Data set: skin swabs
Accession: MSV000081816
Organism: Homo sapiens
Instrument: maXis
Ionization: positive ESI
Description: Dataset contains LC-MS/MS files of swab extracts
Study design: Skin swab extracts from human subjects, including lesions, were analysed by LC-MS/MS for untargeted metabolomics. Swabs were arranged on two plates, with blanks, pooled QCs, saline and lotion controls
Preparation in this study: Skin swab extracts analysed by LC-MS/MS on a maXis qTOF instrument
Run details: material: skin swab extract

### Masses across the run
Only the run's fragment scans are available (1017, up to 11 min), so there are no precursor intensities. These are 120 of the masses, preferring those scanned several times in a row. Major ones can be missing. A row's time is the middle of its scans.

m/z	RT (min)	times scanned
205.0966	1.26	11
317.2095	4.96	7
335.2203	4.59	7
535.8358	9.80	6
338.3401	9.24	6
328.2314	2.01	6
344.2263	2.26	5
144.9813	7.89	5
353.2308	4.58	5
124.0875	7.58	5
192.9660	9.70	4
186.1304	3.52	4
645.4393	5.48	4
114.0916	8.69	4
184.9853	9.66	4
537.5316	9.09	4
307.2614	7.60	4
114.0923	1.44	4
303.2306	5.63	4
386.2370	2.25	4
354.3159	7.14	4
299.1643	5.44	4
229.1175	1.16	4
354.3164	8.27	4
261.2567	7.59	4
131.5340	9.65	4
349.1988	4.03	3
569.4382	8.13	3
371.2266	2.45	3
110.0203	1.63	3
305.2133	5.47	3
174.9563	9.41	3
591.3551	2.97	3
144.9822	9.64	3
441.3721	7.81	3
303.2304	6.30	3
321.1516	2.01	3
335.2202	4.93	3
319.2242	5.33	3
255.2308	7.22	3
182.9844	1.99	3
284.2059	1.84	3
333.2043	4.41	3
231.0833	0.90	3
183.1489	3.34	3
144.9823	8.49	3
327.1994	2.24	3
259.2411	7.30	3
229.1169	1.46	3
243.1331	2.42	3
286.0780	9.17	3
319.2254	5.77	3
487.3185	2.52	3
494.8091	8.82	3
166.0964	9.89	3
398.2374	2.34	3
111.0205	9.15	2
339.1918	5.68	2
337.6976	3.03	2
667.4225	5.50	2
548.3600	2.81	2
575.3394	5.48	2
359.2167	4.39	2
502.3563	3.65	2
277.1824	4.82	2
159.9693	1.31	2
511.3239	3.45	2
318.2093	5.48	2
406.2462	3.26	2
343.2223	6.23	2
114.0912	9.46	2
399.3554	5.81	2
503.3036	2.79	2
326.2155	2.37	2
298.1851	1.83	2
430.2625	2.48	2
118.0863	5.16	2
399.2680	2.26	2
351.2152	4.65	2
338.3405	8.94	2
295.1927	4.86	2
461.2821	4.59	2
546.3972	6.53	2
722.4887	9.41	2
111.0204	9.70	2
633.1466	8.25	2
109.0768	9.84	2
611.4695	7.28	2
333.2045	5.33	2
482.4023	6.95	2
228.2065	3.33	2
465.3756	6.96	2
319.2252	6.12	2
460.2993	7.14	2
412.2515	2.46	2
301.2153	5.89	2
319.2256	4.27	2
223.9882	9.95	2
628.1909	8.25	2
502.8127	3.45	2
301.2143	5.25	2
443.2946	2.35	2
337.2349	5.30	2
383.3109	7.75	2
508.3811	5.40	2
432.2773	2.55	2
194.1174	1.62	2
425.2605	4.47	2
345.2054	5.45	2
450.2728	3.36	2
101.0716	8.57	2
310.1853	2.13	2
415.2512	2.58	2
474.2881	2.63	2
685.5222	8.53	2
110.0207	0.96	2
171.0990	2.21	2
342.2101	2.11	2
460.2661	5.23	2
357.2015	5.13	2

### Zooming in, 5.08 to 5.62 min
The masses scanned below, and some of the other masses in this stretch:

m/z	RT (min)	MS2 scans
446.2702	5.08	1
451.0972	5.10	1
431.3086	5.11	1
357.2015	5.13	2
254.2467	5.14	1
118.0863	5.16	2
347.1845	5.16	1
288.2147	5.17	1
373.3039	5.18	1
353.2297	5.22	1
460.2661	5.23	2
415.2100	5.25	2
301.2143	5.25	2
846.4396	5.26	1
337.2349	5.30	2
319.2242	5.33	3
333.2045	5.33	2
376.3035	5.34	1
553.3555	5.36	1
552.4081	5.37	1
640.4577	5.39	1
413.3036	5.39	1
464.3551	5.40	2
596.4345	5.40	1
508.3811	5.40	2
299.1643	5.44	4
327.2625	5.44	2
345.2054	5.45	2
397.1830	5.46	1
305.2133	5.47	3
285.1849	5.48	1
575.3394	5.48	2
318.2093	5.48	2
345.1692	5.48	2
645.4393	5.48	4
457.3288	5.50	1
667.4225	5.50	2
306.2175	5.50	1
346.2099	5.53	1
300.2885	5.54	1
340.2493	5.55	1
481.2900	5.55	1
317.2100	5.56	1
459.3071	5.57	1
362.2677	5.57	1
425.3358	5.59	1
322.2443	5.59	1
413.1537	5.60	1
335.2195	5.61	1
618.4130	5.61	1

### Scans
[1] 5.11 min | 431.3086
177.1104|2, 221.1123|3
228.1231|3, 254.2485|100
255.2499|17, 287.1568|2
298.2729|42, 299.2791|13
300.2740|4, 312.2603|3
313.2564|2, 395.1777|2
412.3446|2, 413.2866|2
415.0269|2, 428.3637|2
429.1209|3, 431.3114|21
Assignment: Tentatively CCCCCCCCCCCCCC(=O)N(CCO)CCN(CC(=O)O)CC(=O)O or a related isomer (C22H42N2O6, [M+H]+).
Assigned peaks: 431.3114 precursor | 298.2729 C18H36NO2+ | 254.2485 C16H32NO+

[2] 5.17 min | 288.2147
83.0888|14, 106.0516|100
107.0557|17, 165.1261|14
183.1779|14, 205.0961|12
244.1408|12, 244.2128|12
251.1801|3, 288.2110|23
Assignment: Tentative composition C15H30NO4+.
Assigned peaks: 106.0516 C3H8NO3+

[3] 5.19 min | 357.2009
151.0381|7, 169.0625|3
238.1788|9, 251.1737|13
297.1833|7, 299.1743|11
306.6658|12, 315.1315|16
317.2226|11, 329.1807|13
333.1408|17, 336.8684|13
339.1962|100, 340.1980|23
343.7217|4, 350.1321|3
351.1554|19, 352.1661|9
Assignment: Tentative composition C20H30NaO4+. A better scan would help confirm this.

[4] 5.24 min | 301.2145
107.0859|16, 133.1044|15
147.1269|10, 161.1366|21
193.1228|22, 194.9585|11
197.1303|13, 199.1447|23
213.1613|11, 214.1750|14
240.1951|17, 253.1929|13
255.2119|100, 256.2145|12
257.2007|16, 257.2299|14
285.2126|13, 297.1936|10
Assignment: Low-mass fragments fit 107.0859 C8H11+. Tentative formulas, best first: C20H29O2+ 0.44. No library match.

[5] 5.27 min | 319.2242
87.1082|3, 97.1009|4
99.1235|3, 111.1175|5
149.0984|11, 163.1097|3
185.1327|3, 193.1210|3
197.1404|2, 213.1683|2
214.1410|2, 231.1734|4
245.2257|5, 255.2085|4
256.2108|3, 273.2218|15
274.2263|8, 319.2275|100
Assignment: Tentative composition C20H31O3+.
Assigned peaks: 319.2275 precursor | 273.2218 C19H29O+ (CH2O2 lost) | 255.2085 C19H27+ (CH2O2 + H2O lost) | 245.2257 C18H29+ (C2H2O3 lost) | 231.1734 C16H23O+ (C4H8O2 lost) | 193.1210 C12H17O2+ | 185.1327 C14H17+ | 163.1097 C11H15O+ | 111.1175 C8H15+ | 97.1009 C7H13+

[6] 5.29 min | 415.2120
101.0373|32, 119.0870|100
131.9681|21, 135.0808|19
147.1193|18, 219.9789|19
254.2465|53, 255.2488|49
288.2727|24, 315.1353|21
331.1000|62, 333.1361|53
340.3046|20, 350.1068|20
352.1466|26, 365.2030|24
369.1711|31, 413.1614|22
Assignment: Tentative composition C24H31O6+. A better scan would help confirm this. Some main peaks are unassigned, so the spectrum may be mixed.

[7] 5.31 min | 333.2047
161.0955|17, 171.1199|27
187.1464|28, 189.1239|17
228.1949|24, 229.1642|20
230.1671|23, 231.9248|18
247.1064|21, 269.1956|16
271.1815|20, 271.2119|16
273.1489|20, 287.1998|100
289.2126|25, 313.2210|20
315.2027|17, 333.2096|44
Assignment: C20H29O4+; most likely C20H28O4 as [M+H]+. No structure assigned. Some main peaks are unassigned, so the spectrum may be mixed.

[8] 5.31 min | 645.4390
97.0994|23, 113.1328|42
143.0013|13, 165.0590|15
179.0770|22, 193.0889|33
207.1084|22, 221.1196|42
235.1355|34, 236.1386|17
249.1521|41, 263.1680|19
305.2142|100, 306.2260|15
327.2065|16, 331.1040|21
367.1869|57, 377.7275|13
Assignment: Tentative composition C32H69O8S2+. A better scan would help confirm this.
Assigned peaks: 263.1680 C13H27O3S+ | 249.1521 C12H25O3S+ | 235.1355 C11H23O3S+ | 221.1196 C10H21O3S+ | 193.0889 C8H17O3S+ | 165.0590 C6H13O3S+ | 143.0013 C2H7O5S+ | 113.1328 C8H17+ | 97.0994 C7H13+

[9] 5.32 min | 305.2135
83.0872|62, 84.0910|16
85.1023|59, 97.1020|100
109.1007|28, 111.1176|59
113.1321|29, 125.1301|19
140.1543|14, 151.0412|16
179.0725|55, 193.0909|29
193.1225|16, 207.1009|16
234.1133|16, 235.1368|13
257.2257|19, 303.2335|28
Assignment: Tentative composition C19H29O3+. A better scan would help confirm this.
Assigned peaks: 207.1009 C12H15O3+ (C7H14 lost) | 193.1225 C12H17O2+ | 113.1321 C8H17+ | 111.1176 C8H15+ | 109.1007 C8H13+ | 97.1020 C7H13+ | 85.1023 C6H13+ | 83.0872 C6H11+

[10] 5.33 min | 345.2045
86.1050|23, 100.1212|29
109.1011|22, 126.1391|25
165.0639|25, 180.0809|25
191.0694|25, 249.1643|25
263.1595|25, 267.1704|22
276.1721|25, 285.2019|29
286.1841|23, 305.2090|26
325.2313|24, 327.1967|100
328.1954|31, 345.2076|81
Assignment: Tentative composition C21H29O4+. Some main peaks are unassigned, so the spectrum may be mixed.

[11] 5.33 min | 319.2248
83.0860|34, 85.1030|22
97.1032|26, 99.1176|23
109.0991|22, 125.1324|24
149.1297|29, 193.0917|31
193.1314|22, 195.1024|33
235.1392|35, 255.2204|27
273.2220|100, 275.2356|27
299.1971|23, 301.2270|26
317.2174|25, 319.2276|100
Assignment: Tentative composition C20H31O3+.

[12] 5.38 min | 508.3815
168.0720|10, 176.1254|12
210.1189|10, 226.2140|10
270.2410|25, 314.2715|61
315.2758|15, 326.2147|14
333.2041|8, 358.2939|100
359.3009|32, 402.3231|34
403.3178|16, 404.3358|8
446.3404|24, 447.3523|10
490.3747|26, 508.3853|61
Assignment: Neutral losses: H2O to 490.3747. No confident formula. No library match.

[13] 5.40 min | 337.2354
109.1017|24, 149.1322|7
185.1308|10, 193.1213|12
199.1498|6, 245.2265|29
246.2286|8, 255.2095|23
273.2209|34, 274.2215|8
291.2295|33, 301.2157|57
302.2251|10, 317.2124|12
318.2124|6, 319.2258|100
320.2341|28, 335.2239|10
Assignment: Tentative composition C20H33O4+.
Assigned peaks: 319.2258 C20H31O3+ (H2O lost) | 301.2157 C20H29O2+ (2 H2O lost) | 291.2295 C19H31O2+ (CH2O2 lost) | 273.2209 C19H29O+ (CH2O2 + H2O lost) | 255.2095 C19H27+ | 245.2265 C18H29+ (C2H4O4 lost) | 193.1213 C12H17O2+ | 185.1308 C14H17+ | 149.1322 C11H17+ | 109.1017 C8H13+

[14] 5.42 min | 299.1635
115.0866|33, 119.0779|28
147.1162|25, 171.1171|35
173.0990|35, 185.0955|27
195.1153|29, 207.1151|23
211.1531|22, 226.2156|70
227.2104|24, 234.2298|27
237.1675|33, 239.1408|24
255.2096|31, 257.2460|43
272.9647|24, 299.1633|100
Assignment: Tentative composition C17H24NaO3+. This ion alone may not settle the call. Some main peaks are unassigned, so the spectrum may be mixed.

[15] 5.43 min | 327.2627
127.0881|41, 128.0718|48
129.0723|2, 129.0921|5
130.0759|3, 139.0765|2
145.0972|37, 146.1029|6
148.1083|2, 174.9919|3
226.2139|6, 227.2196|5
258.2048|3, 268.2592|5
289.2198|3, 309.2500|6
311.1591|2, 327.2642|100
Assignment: Tentative composition C18H35N2O3+. A better scan would help confirm this.
Assigned peaks: 327.2642 precursor | 309.2500 C18H33N2O2+ (H2O lost) | 258.2048 C14H28NO3+ (C4H7N lost) | 226.2139 C14H28NO+ | 145.0972 C6H13N2O2+ | 139.0765 C8H11O2+ | 128.0718 C6H10NO2+ | 127.0881 C6H11N2O+

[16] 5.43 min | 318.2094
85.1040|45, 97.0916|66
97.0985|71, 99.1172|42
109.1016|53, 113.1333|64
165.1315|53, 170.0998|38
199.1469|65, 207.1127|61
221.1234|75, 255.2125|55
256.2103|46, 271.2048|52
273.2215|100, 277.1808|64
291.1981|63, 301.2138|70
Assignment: Neutral losses: HCN to 291.1981. Low-mass fragments fit 113.1333 C8H17+, 109.1016 C8H13+, 99.1172 C7H15+. No confident formula. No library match.

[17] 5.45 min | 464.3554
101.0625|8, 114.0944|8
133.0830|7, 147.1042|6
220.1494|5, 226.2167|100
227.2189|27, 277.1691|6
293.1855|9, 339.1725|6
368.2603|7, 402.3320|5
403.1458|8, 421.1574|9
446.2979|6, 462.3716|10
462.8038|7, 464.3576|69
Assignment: Likely CCCCCCCCCCCC(=O)NCCOCCOCCOCCOCCOCCO or a close isomer (C24H49NO7, [M+H]+). A better scan would help confirm this.
Assigned peaks: 464.3576 precursor | 368.2603 C17H38NO7+ (C7H12 lost) | 226.2167 C14H28NO+

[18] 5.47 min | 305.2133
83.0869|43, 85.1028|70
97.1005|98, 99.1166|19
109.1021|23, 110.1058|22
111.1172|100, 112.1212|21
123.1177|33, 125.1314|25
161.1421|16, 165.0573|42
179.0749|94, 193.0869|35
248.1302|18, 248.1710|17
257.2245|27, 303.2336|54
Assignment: Tentative composition C16H33O3S+. A better scan would help confirm this.
Assigned peaks: 193.0869 C8H17O3S+ | 179.0749 C7H15O3S+ | 165.0573 C6H13O3S+ | 125.1314 C9H17+ | 123.1177 C9H15+ | 111.1172 C8H15+ | 109.1021 C8H13+ | 99.1166 C7H15+ | 97.1005 C7H13+ | 85.1028 C6H13+ | 83.0869 C6H11+

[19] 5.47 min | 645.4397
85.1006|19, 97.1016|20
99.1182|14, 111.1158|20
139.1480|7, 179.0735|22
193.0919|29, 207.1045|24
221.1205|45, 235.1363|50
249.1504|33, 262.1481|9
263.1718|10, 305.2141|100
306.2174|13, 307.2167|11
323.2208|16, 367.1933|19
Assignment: The ion is C32H69O8S2+.
Assigned peaks: 235.1363 C11H23O3S+ | 221.1205 C10H21O3S+ | 207.1045 C9H19O3S+ | 179.0735 C7H15O3S+ | 139.1480 C10H19+ | 111.1158 C8H15+ | 99.1182 C7H15+ | 97.1016 C7H13+ | 85.1006 C6H13+

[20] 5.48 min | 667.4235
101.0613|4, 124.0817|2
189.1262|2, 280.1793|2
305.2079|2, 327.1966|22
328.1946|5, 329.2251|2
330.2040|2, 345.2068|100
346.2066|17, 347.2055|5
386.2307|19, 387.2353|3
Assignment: The ion is C32H68NaO8S2+. This ion alone may not settle the call.

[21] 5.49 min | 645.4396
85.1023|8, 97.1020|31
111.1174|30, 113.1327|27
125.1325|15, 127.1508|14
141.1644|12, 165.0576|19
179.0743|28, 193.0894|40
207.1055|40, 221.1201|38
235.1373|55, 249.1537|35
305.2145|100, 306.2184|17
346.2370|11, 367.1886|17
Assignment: The ion is C32H69O8S2+.
Assigned peaks: 305.2145 C16H33O3S+ | 249.1537 C12H25O3S+ | 235.1373 C11H23O3S+ | 221.1201 C10H21O3S+ | 207.1055 C9H19O3S+ | 193.0894 C8H17O3S+ | 179.0743 C7H15O3S+ | 165.0576 C6H13O3S+ | 141.1644 C10H21+ | 125.1325 C9H17+ | 113.1327 C8H17+ | 111.1174 C8H15+ | 97.1020 C7H13+ | 85.1023 C6H13+

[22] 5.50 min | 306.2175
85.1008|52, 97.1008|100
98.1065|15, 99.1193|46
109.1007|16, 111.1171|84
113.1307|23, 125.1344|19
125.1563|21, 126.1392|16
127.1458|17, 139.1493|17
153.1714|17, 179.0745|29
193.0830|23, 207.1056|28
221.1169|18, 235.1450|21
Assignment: Low-mass fragments fit 139.1493 C10H19+, 113.1307 C8H17+, 111.1171 C8H15+, 97.1008 C7H13+, 85.1008 C6H13+. Tentative formulas, best first: C17H28N3O2+ 0.14. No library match.

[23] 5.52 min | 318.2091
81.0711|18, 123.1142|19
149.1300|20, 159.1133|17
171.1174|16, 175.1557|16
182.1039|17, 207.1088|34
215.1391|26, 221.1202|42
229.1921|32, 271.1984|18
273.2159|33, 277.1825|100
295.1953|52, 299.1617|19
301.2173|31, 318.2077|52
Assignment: Low-mass fragments fit 81.0711 C6H9+. No confident formula. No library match.

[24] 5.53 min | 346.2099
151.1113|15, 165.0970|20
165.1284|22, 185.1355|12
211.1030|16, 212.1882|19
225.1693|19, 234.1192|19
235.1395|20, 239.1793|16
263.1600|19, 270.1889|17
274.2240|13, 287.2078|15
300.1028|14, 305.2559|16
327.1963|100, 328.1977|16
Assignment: Tentative composition C21H29O4+. The selected precursor is its M+1 isotope peak.

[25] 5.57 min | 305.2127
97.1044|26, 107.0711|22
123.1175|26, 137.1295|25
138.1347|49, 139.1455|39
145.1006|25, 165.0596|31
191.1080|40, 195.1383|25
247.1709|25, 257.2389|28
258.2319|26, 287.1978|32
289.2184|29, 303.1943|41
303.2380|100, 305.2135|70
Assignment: Tentative composition C16H33O3S+. A better scan would help confirm this.

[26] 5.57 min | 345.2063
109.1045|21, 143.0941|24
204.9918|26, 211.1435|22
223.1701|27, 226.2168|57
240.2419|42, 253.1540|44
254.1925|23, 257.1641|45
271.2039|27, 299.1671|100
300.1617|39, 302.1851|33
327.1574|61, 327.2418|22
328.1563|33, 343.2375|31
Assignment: Tentative composition C21H29O4+. Some main peaks are unassigned, so the spectrum may be mixed.

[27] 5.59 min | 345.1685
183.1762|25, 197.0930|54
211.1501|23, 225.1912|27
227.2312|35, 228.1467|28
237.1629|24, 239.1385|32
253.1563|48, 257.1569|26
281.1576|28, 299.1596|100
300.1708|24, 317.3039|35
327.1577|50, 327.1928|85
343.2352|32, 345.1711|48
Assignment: Tentative composition C20H25O5+. Some main peaks are unassigned, so the spectrum may be mixed.

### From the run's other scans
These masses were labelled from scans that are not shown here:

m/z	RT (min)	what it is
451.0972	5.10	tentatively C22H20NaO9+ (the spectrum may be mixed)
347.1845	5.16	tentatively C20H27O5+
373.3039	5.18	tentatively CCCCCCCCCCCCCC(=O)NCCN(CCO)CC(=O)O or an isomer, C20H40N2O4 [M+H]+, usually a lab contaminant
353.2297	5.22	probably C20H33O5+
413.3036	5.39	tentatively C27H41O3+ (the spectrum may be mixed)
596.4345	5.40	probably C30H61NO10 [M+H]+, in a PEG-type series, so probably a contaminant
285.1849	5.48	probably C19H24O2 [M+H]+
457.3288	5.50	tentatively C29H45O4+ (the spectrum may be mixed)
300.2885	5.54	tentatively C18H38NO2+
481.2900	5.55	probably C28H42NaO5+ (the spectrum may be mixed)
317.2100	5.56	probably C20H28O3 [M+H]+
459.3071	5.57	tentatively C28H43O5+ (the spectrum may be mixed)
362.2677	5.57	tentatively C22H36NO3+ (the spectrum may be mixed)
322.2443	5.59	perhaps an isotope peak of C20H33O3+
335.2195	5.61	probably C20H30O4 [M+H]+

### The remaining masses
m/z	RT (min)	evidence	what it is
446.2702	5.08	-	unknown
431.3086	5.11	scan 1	tentatively CCCCCCCCCCCCCC(=O)N(CCO)CCN(CC(=O)O)CC(=O)O or an isomer, C22H42N2O6 [M+H]+, usually a lab contaminant
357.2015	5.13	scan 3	tentatively C20H30NaO4+
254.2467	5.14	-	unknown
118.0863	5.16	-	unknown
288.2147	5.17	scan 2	tentatively C15H30NO4+
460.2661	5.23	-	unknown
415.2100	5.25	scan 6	tentatively C24H31O6+ (the spectrum may be mixed)
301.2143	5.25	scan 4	unknown
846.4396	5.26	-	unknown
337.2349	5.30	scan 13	tentatively C20H33O4+
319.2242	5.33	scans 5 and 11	tentatively C20H31O3+
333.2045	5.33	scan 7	probably C20H28O4 [M+H]+ (the spectrum may be mixed)
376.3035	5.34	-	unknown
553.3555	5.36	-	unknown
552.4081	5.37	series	likely an ethoxylated polymer, in a series 44.026 Da apart in neutral mass
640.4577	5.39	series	likely an ethoxylated polymer, in a series 44.026 Da apart in neutral mass
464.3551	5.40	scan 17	likely CCCCCCCCCCCC(=O)NCCOCCOCCOCCOCCOCCO or an isomer, C24H49NO7 [M+H]+, usually a lab contaminant
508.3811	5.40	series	likely an ethoxylated polymer, in a series 44.026 Da apart in neutral mass
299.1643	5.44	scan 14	tentatively C17H24NaO3+ (the spectrum may be mixed)
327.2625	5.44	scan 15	tentatively C18H35N2O3+
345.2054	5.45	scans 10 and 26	tentatively C21H29O4+ (the spectrum may be mixed)
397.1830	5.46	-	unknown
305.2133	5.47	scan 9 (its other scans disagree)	tentatively C19H29O3+
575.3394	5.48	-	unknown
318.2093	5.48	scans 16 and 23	unknown
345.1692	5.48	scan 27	tentatively C20H25O5+ (the spectrum may be mixed)
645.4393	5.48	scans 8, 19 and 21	tentatively C32H69O8S2+
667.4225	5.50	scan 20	probably C32H68NaO8S2+
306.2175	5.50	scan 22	unknown
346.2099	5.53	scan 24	perhaps an isotope peak of C21H29O4+
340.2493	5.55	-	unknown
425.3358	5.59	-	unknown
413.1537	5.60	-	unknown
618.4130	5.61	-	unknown